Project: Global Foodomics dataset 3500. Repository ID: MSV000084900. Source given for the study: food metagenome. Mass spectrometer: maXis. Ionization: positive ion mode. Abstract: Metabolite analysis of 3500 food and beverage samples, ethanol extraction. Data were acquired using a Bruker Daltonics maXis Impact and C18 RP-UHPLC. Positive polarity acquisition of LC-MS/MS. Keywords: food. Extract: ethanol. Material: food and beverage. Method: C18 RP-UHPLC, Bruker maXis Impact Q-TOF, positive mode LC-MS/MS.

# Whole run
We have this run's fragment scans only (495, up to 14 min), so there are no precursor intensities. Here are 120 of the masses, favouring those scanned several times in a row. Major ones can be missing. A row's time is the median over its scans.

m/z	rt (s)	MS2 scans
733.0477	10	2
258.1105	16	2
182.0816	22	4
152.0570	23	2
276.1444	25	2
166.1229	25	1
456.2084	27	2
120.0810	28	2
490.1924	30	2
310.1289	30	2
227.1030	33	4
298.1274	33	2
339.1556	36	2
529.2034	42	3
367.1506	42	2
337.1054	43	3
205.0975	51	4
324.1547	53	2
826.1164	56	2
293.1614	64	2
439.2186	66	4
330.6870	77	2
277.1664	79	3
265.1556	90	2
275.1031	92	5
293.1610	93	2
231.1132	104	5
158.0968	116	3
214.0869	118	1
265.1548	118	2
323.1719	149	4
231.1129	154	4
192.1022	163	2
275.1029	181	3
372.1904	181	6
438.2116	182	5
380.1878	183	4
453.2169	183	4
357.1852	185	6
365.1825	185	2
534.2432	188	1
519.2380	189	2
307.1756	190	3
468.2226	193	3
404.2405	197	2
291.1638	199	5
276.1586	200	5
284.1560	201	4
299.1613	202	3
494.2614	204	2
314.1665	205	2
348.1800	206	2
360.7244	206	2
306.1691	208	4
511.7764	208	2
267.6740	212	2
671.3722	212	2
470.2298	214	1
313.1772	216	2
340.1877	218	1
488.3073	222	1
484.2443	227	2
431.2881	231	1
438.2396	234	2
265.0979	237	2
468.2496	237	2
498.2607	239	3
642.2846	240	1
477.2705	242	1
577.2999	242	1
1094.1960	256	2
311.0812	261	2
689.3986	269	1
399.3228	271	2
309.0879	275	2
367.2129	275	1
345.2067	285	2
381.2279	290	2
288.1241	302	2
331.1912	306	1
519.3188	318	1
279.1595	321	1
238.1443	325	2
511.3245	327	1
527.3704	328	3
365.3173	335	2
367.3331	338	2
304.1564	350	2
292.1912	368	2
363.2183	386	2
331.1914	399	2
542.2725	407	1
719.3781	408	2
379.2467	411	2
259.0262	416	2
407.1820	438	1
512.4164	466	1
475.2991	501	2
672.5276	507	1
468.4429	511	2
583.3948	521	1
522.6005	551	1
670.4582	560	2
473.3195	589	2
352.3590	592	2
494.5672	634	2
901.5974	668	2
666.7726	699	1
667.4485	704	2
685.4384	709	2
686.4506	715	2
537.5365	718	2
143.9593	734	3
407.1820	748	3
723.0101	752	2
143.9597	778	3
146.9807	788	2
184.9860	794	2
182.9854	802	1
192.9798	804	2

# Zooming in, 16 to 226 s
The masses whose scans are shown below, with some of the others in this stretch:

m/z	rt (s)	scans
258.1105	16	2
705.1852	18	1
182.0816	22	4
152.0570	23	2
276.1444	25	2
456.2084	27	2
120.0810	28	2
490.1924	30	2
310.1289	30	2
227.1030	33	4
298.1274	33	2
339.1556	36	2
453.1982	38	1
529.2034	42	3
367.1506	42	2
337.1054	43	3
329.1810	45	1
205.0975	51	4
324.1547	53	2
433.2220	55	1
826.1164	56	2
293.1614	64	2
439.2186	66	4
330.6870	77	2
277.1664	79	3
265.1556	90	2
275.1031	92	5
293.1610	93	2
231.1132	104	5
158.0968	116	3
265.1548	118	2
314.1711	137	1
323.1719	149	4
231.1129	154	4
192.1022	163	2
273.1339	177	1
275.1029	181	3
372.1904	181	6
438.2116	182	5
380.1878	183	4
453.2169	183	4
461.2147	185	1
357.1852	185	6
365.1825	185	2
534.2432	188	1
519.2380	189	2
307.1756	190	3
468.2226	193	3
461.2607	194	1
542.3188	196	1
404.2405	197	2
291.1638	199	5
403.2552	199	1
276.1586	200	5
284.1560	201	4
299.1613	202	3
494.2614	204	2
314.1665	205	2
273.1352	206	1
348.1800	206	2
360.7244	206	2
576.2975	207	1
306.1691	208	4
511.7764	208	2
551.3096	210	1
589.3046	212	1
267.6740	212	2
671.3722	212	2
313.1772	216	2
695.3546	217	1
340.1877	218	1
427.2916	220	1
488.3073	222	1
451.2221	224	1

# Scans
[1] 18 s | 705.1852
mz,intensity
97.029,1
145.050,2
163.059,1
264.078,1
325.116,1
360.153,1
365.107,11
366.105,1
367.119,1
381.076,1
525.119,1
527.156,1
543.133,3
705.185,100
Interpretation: Losses from the precursor: C6H10O5 to 543.133. Small ions: 97.029 C5H5O2+. Formula: undetermined. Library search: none.

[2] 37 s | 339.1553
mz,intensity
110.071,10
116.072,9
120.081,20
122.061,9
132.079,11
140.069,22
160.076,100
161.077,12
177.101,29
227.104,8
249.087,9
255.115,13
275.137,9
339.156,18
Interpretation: Likely formula C16H22N2O6 ([M+H]+, ion C16H23N2O6+). A better scan would help confirm this.
Possible structures for C16H22N2O6 [M+H]+ (probability): Desoxyfructo-serotonin, O=C(CNCCc1c[nH]c2ccc(O)cc12)C(O)C(O)C(O)CO 0.09; O=C(NCCc1c[nH]c2ccc(O)cc12)C(O)CC(O)C(O)CO (in silico) 0.04; not listed 0.87
Annotated peaks: m/z 116.072 C5H10NO2+; m/z 120.081 C8H10N+; m/z 122.061 C7H8NO+; m/z 160.076 C10H10NO+; m/z 227.104 C10H15N2O4+; m/z 249.087 C12H13N2O4+ (C4H10O2 lost); m/z 339.156 precursor

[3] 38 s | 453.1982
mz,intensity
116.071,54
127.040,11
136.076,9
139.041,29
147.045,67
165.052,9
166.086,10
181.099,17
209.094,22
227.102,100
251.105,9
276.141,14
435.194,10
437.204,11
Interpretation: Best ion formula, uncertain: C20H29N4O8+.
Annotated peaks: m/z 116.071 C5H10NO2+; m/z 127.040 C6H7O3+; m/z 136.076 C8H10NO+; m/z 147.045 C9H7O2+; m/z 165.052 C4H9N2O5+; m/z 166.086 C9H12NO2+; m/z 209.094 C13H11N3+•; m/z 227.102 C10H15N2O4+

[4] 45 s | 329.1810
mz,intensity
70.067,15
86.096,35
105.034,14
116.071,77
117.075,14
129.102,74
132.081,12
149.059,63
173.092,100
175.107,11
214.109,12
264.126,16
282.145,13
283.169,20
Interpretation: Small ions: 173.092 C7H13N2O3+, 132.081 C9H10N+, 116.071 C5H10NO2+, 86.096 C5H12N+. Formula: undetermined. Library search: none.

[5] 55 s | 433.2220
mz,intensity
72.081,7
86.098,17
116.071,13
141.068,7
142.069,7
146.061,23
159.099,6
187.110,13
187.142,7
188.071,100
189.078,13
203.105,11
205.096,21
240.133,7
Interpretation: Small ions: 116.071 C5H10NO2+, 72.081 C4H10N+. Formula: undetermined. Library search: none.

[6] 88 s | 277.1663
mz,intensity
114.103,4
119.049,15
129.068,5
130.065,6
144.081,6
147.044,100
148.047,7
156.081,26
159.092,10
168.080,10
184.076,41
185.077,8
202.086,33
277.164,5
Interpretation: Small ions: 159.092 C10H11N2+, 156.081 C11H10N+, 144.081 C10H10N+, 130.065 C9H8N+. Candidate ion formulas, none certain: C14H21N4O2+, score 0.14. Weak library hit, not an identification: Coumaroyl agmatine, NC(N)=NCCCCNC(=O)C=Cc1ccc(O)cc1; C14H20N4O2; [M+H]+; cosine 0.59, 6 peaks.

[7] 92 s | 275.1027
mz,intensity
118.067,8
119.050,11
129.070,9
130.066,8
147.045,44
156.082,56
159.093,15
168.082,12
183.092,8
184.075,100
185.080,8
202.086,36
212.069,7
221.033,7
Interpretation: Small ions: 168.082 C12H10N+, 156.082 C11H10N+, 129.070 C10H9+. Formula: undetermined. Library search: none.

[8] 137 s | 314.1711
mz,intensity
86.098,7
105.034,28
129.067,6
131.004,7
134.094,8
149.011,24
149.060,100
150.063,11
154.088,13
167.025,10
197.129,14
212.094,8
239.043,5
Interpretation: Best ion formula, uncertain: C14H24N3O5+. This spectrum alone may not be enough to confirm it.
Possible structures for C14H23N3O5 [M+H]+ (probability): Thr-Pro-Pro, CC(O)C(N)C(=O)N1CCCC1C(=O)N1CCCC1C(=O)O 0.52; not listed 0.48
Annotated peaks: m/z 105.034 C7H5O+; m/z 149.060 C9H9O2+; m/z 154.088 C8H12NO2+; m/z 197.129 C10H17N2O2+

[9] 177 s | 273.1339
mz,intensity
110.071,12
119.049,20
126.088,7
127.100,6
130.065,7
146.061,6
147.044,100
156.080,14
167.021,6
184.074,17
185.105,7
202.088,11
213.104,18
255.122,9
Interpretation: Likely formula C14H16N4O2 ([M+H]+, ion C14H17N4O2+). Likely class: Cinnamic acids and derivatives.
Annotated peaks: m/z 110.071 C5H8N3+; m/z 119.049 C8H7O+; m/z 130.065 C9H8N+; m/z 146.061 C9H8NO+; m/z 147.044 C9H7O2+; m/z 185.105 C7H13N4O2+ (C7H4 lost); m/z 202.088 C12H12NO2+ (C2H5N3 lost); m/z 213.104 C13H13N2O+ (CH4N2O lost)

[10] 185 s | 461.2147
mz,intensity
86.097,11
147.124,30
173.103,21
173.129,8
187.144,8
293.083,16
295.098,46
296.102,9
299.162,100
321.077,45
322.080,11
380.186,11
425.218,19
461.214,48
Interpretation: Losses from the precursor: C6H10O5 to 299.162. Small ions: 173.103 C6H13N4O2+, 147.124 C5H15N4O+, 86.097 C5H12N+. Formula: undetermined. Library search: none.

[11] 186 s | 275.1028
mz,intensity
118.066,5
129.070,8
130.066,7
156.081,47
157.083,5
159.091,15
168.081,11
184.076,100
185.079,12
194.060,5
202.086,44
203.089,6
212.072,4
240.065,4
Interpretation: Level 4: C14H14N2O4 | [M+H]+.
Annotated peaks: m/z 118.066 C8H8N+; m/z 129.070 C10H9+; m/z 130.066 C9H8N+; m/z 156.081 C11H10N+; m/z 159.091 C10H11N2+; m/z 168.081 C12H10N+; m/z 184.076 C12H10NO+ (C2H5NO3 lost); m/z 194.060 C13H8NO+; m/z 202.086 C12H12NO2+ (C2H3NO2 lost)

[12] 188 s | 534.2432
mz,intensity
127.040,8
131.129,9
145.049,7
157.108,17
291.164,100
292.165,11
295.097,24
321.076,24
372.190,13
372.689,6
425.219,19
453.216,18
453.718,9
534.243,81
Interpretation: Losses from the precursor: C6H10O5 to 372.190. Small ions: 131.129 C5H15N4+, 127.040 C6H7O3+. Formula: undetermined. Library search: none.

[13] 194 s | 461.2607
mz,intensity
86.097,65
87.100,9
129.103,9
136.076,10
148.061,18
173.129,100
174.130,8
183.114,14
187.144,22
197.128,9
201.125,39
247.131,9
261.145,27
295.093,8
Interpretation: Likely formula C20H36N4O8 ([M+H]+, ion C20H37N4O8+). Likely class: Polypeptides.
Annotated peaks: m/z 86.097 C5H12N+; m/z 129.103 C6H13N2O+; m/z 136.076 C8H10NO+; m/z 148.061 C5H10NO4+; m/z 173.129 C8H17N2O2+; m/z 183.114 C9H15N2O2+; m/z 187.144 C9H19N2O2+; m/z 197.128 C10H17N2O2+; m/z 201.125 C9H17N2O3+; m/z 261.145 C11H21N2O5+

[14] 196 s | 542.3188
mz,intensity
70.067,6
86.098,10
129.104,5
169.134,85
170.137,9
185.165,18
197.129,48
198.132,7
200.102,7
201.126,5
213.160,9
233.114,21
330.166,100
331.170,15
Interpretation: Likely formula C25H43N5O8 ([M+H]+, ion C25H44N5O8+). Likely class: Polypeptides.
Annotated peaks: m/z 169.134 C9H17N2O+; m/z 185.165 C10H21N2O+; m/z 197.129 C10H17N2O2+; m/z 213.160 C11H21N2O2+; m/z 233.114 C9H17N2O5+; m/z 330.166 C14H24N3O6+

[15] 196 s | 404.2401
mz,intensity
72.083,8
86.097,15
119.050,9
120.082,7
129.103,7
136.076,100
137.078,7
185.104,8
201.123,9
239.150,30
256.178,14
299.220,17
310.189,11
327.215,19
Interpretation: Small ions: 136.076 C8H10NO+, 129.103 C6H13N2O+, 120.082 C8H10N+, 86.097 C5H12N+. Formula: undetermined. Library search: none.

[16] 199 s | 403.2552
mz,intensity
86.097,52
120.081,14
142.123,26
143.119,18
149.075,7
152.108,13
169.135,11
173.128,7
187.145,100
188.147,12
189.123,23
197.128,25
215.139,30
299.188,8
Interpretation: Likely formula C18H34N4O6 ([M+H]+, ion C18H35N4O6+).
Annotated peaks: m/z 86.097 C5H12N+; m/z 120.081 C8H10N+; m/z 142.123 C8H16NO+; m/z 143.119 C7H15N2O+; m/z 152.108 C9H14NO+; m/z 169.135 C9H17N2O+; m/z 173.128 C8H17N2O2+; m/z 187.145 C9H19N2O2+; m/z 189.123 C8H17N2O3+; m/z 197.128 C10H17N2O2+; m/z 215.139 C10H19N2O3+; m/z 299.188 C17H23N4O+

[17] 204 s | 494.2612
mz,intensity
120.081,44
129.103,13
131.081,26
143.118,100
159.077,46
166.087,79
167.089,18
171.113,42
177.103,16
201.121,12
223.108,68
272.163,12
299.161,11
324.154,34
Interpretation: Likely formula C23H35N5O7 ([M+H]+, ion C23H36N5O7+). Likely class: Polypeptides.
Annotated peaks: m/z 120.081 C8H10N+; m/z 129.103 C6H13N2O+; m/z 143.118 C7H15N2O+; m/z 159.077 C6H11N2O3+; m/z 166.087 C9H12NO2+; m/z 171.113 C8H15N2O2+; m/z 177.103 C10H13N2O+; m/z 223.108 C11H15N2O3+; m/z 299.161 C14H23N2O5+; m/z 324.154 C10H22N5O7+

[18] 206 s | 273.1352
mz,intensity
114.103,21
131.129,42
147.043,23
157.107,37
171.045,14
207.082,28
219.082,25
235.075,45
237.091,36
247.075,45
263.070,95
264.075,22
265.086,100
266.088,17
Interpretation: Reads as metal adduct ion.

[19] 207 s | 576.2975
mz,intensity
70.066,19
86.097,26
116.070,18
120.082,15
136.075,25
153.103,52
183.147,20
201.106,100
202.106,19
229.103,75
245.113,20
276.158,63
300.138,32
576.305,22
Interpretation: Small ions: 153.103 C8H13N2O+. Formula: undetermined. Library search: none.

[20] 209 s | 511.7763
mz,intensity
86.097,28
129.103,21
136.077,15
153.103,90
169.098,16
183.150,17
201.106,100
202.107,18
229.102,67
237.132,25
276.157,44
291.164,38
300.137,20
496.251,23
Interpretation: Small ions: 153.103 C8H13N2O+, 136.077 C8H10NO+, 86.097 C5H12N+. Formula: undetermined. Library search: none.

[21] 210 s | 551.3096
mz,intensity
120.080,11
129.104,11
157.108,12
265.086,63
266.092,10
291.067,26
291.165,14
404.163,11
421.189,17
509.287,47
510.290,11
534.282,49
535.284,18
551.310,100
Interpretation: Tentatively Hordatine A, NC(N)=NCCCCNC(=O)C=Cc1ccc2c(c1)C(C(=O)NCCCCN=C(N)N)C(c1ccc(O)cc1)O2 (C28H38N8O4, [M+H]+).
Possible structures for C28H38N8O4 [M+H]+ (probability): Hordatine A, NC(N)=NCCCCNC(=O)C=Cc1ccc2c(c1)C(C(=O)NCCCCN=C(N)N)C(c1ccc(O)cc1)O2 0.64; NNC=NCCCCNC(=O)C=Cc1ccc2c(c1)C(C(=O)NCCCCN=CNN)C(c1ccc(O)cc1)O2 0.04; not listed 0.32
Annotated peaks: m/z 120.080 C8H10N+; m/z 157.108 C6H13N4O+; m/z 265.086 C17H13O3+; m/z 404.163 C23H22N3O4+; m/z 421.189 C23H25N4O4+; m/z 509.287 C27H37N6O4+ (CH2N2 lost); m/z 534.282 C28H36N7O4+ (NH3 lost); m/z 551.310 precursor

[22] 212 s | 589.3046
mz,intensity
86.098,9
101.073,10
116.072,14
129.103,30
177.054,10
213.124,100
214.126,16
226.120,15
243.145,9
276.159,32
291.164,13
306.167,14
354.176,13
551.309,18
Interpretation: Small ions: 129.103 C6H13N2O+. Formula: undetermined. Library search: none.

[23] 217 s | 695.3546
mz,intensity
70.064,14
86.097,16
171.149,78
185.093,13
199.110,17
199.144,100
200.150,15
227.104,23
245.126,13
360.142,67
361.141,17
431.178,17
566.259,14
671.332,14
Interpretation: Small ions: 86.097 C5H12N+. Formula: undetermined. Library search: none.

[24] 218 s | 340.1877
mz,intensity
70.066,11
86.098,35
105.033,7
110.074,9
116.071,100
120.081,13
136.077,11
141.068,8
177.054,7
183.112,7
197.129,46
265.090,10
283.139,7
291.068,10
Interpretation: Small ions: 120.081 C8H10N+, 116.071 C5H10NO2+. Formula: undetermined. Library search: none.

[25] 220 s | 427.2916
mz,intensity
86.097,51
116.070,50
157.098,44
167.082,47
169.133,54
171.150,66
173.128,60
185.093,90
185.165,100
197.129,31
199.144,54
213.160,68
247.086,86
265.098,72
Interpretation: Likely formula C21H38N4O5 ([M+H]+, ion C21H39N4O5+).
Annotated peaks: m/z 86.097 C5H12N+; m/z 116.070 C5H10NO2+; m/z 157.098 C7H13N2O2+; m/z 167.082 C8H11N2O2+; m/z 171.150 C9H19N2O+; m/z 173.128 C8H17N2O2+; m/z 185.093 C8H13N2O3+; m/z 185.165 C10H21N2O+; m/z 197.129 C10H17N2O2+; m/z 199.144 C10H19N2O2+; m/z 213.160 C11H21N2O2+

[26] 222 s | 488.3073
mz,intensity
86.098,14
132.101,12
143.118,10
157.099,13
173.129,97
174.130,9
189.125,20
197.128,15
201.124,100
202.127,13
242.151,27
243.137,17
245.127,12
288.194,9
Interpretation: Small ions: 173.129 C8H17N2O2+, 143.118 C7H15N2O+. Formula: undetermined. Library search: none.

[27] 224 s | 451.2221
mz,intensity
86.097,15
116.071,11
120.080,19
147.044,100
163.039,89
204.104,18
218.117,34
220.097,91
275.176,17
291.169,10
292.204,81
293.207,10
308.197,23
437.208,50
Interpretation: Small ions: 120.080 C8H10N+, 116.071 C5H10NO2+, 86.097 C5H12N+. Formula: undetermined. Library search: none.

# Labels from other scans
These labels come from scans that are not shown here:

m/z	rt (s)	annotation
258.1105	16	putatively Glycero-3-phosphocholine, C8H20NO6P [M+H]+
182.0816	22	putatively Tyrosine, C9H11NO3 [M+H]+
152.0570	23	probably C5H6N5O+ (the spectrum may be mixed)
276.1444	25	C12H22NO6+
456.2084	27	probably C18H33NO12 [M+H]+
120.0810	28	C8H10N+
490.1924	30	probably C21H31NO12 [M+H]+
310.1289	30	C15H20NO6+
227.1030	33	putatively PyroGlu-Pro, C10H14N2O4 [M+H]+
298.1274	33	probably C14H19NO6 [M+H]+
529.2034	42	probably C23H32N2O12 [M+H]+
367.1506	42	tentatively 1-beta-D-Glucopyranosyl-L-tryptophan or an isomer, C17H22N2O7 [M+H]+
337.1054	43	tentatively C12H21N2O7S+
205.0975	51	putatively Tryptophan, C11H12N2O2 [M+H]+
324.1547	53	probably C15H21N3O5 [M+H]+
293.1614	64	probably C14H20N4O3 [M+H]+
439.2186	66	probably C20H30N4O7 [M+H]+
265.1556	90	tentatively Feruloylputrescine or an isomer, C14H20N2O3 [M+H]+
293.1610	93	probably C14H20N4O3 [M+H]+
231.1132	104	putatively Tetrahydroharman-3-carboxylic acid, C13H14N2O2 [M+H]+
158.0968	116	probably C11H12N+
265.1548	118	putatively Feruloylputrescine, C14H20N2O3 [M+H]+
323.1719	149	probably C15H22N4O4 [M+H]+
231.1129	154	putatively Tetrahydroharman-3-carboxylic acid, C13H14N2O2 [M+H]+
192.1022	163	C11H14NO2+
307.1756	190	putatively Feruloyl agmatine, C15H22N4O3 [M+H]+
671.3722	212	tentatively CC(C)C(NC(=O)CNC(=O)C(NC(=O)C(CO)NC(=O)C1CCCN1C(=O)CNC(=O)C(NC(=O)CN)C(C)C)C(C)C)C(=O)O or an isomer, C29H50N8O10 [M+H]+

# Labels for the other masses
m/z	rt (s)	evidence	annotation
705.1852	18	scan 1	unknown
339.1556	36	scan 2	probably C16H22N2O6 [M+H]+
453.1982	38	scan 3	tentatively C20H29N4O8+
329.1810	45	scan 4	unknown
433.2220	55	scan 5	unknown
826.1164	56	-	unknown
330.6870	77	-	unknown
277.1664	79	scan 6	unknown
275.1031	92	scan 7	unknown
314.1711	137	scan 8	tentatively C14H24N3O5+
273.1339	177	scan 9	probably C14H16N4O2 [M+H]+
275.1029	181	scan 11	probably C14H14N2O4 [M+H]+
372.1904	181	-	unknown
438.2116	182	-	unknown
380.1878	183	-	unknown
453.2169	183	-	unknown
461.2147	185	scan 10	unknown
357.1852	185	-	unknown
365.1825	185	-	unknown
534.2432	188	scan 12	unknown
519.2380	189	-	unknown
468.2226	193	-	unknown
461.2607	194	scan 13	probably C20H36N4O8 [M+H]+
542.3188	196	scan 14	probably C25H43N5O8 [M+H]+
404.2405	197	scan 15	unknown
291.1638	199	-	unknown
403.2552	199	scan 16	probably C18H34N4O6 [M+H]+
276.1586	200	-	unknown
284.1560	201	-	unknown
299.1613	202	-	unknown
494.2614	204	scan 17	probably C23H35N5O7 [M+H]+
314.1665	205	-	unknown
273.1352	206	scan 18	probably a metal adduct ion
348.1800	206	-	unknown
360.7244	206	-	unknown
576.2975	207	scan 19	unknown
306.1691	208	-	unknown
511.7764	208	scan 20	unknown
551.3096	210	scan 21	tentatively Hordatine A, C28H38N8O4 [M+H]+
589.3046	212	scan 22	unknown
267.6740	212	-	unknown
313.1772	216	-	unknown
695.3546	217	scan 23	unknown
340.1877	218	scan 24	unknown
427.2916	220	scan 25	probably C21H38N4O5 [M+H]+
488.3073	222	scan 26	unknown
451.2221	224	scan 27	unknown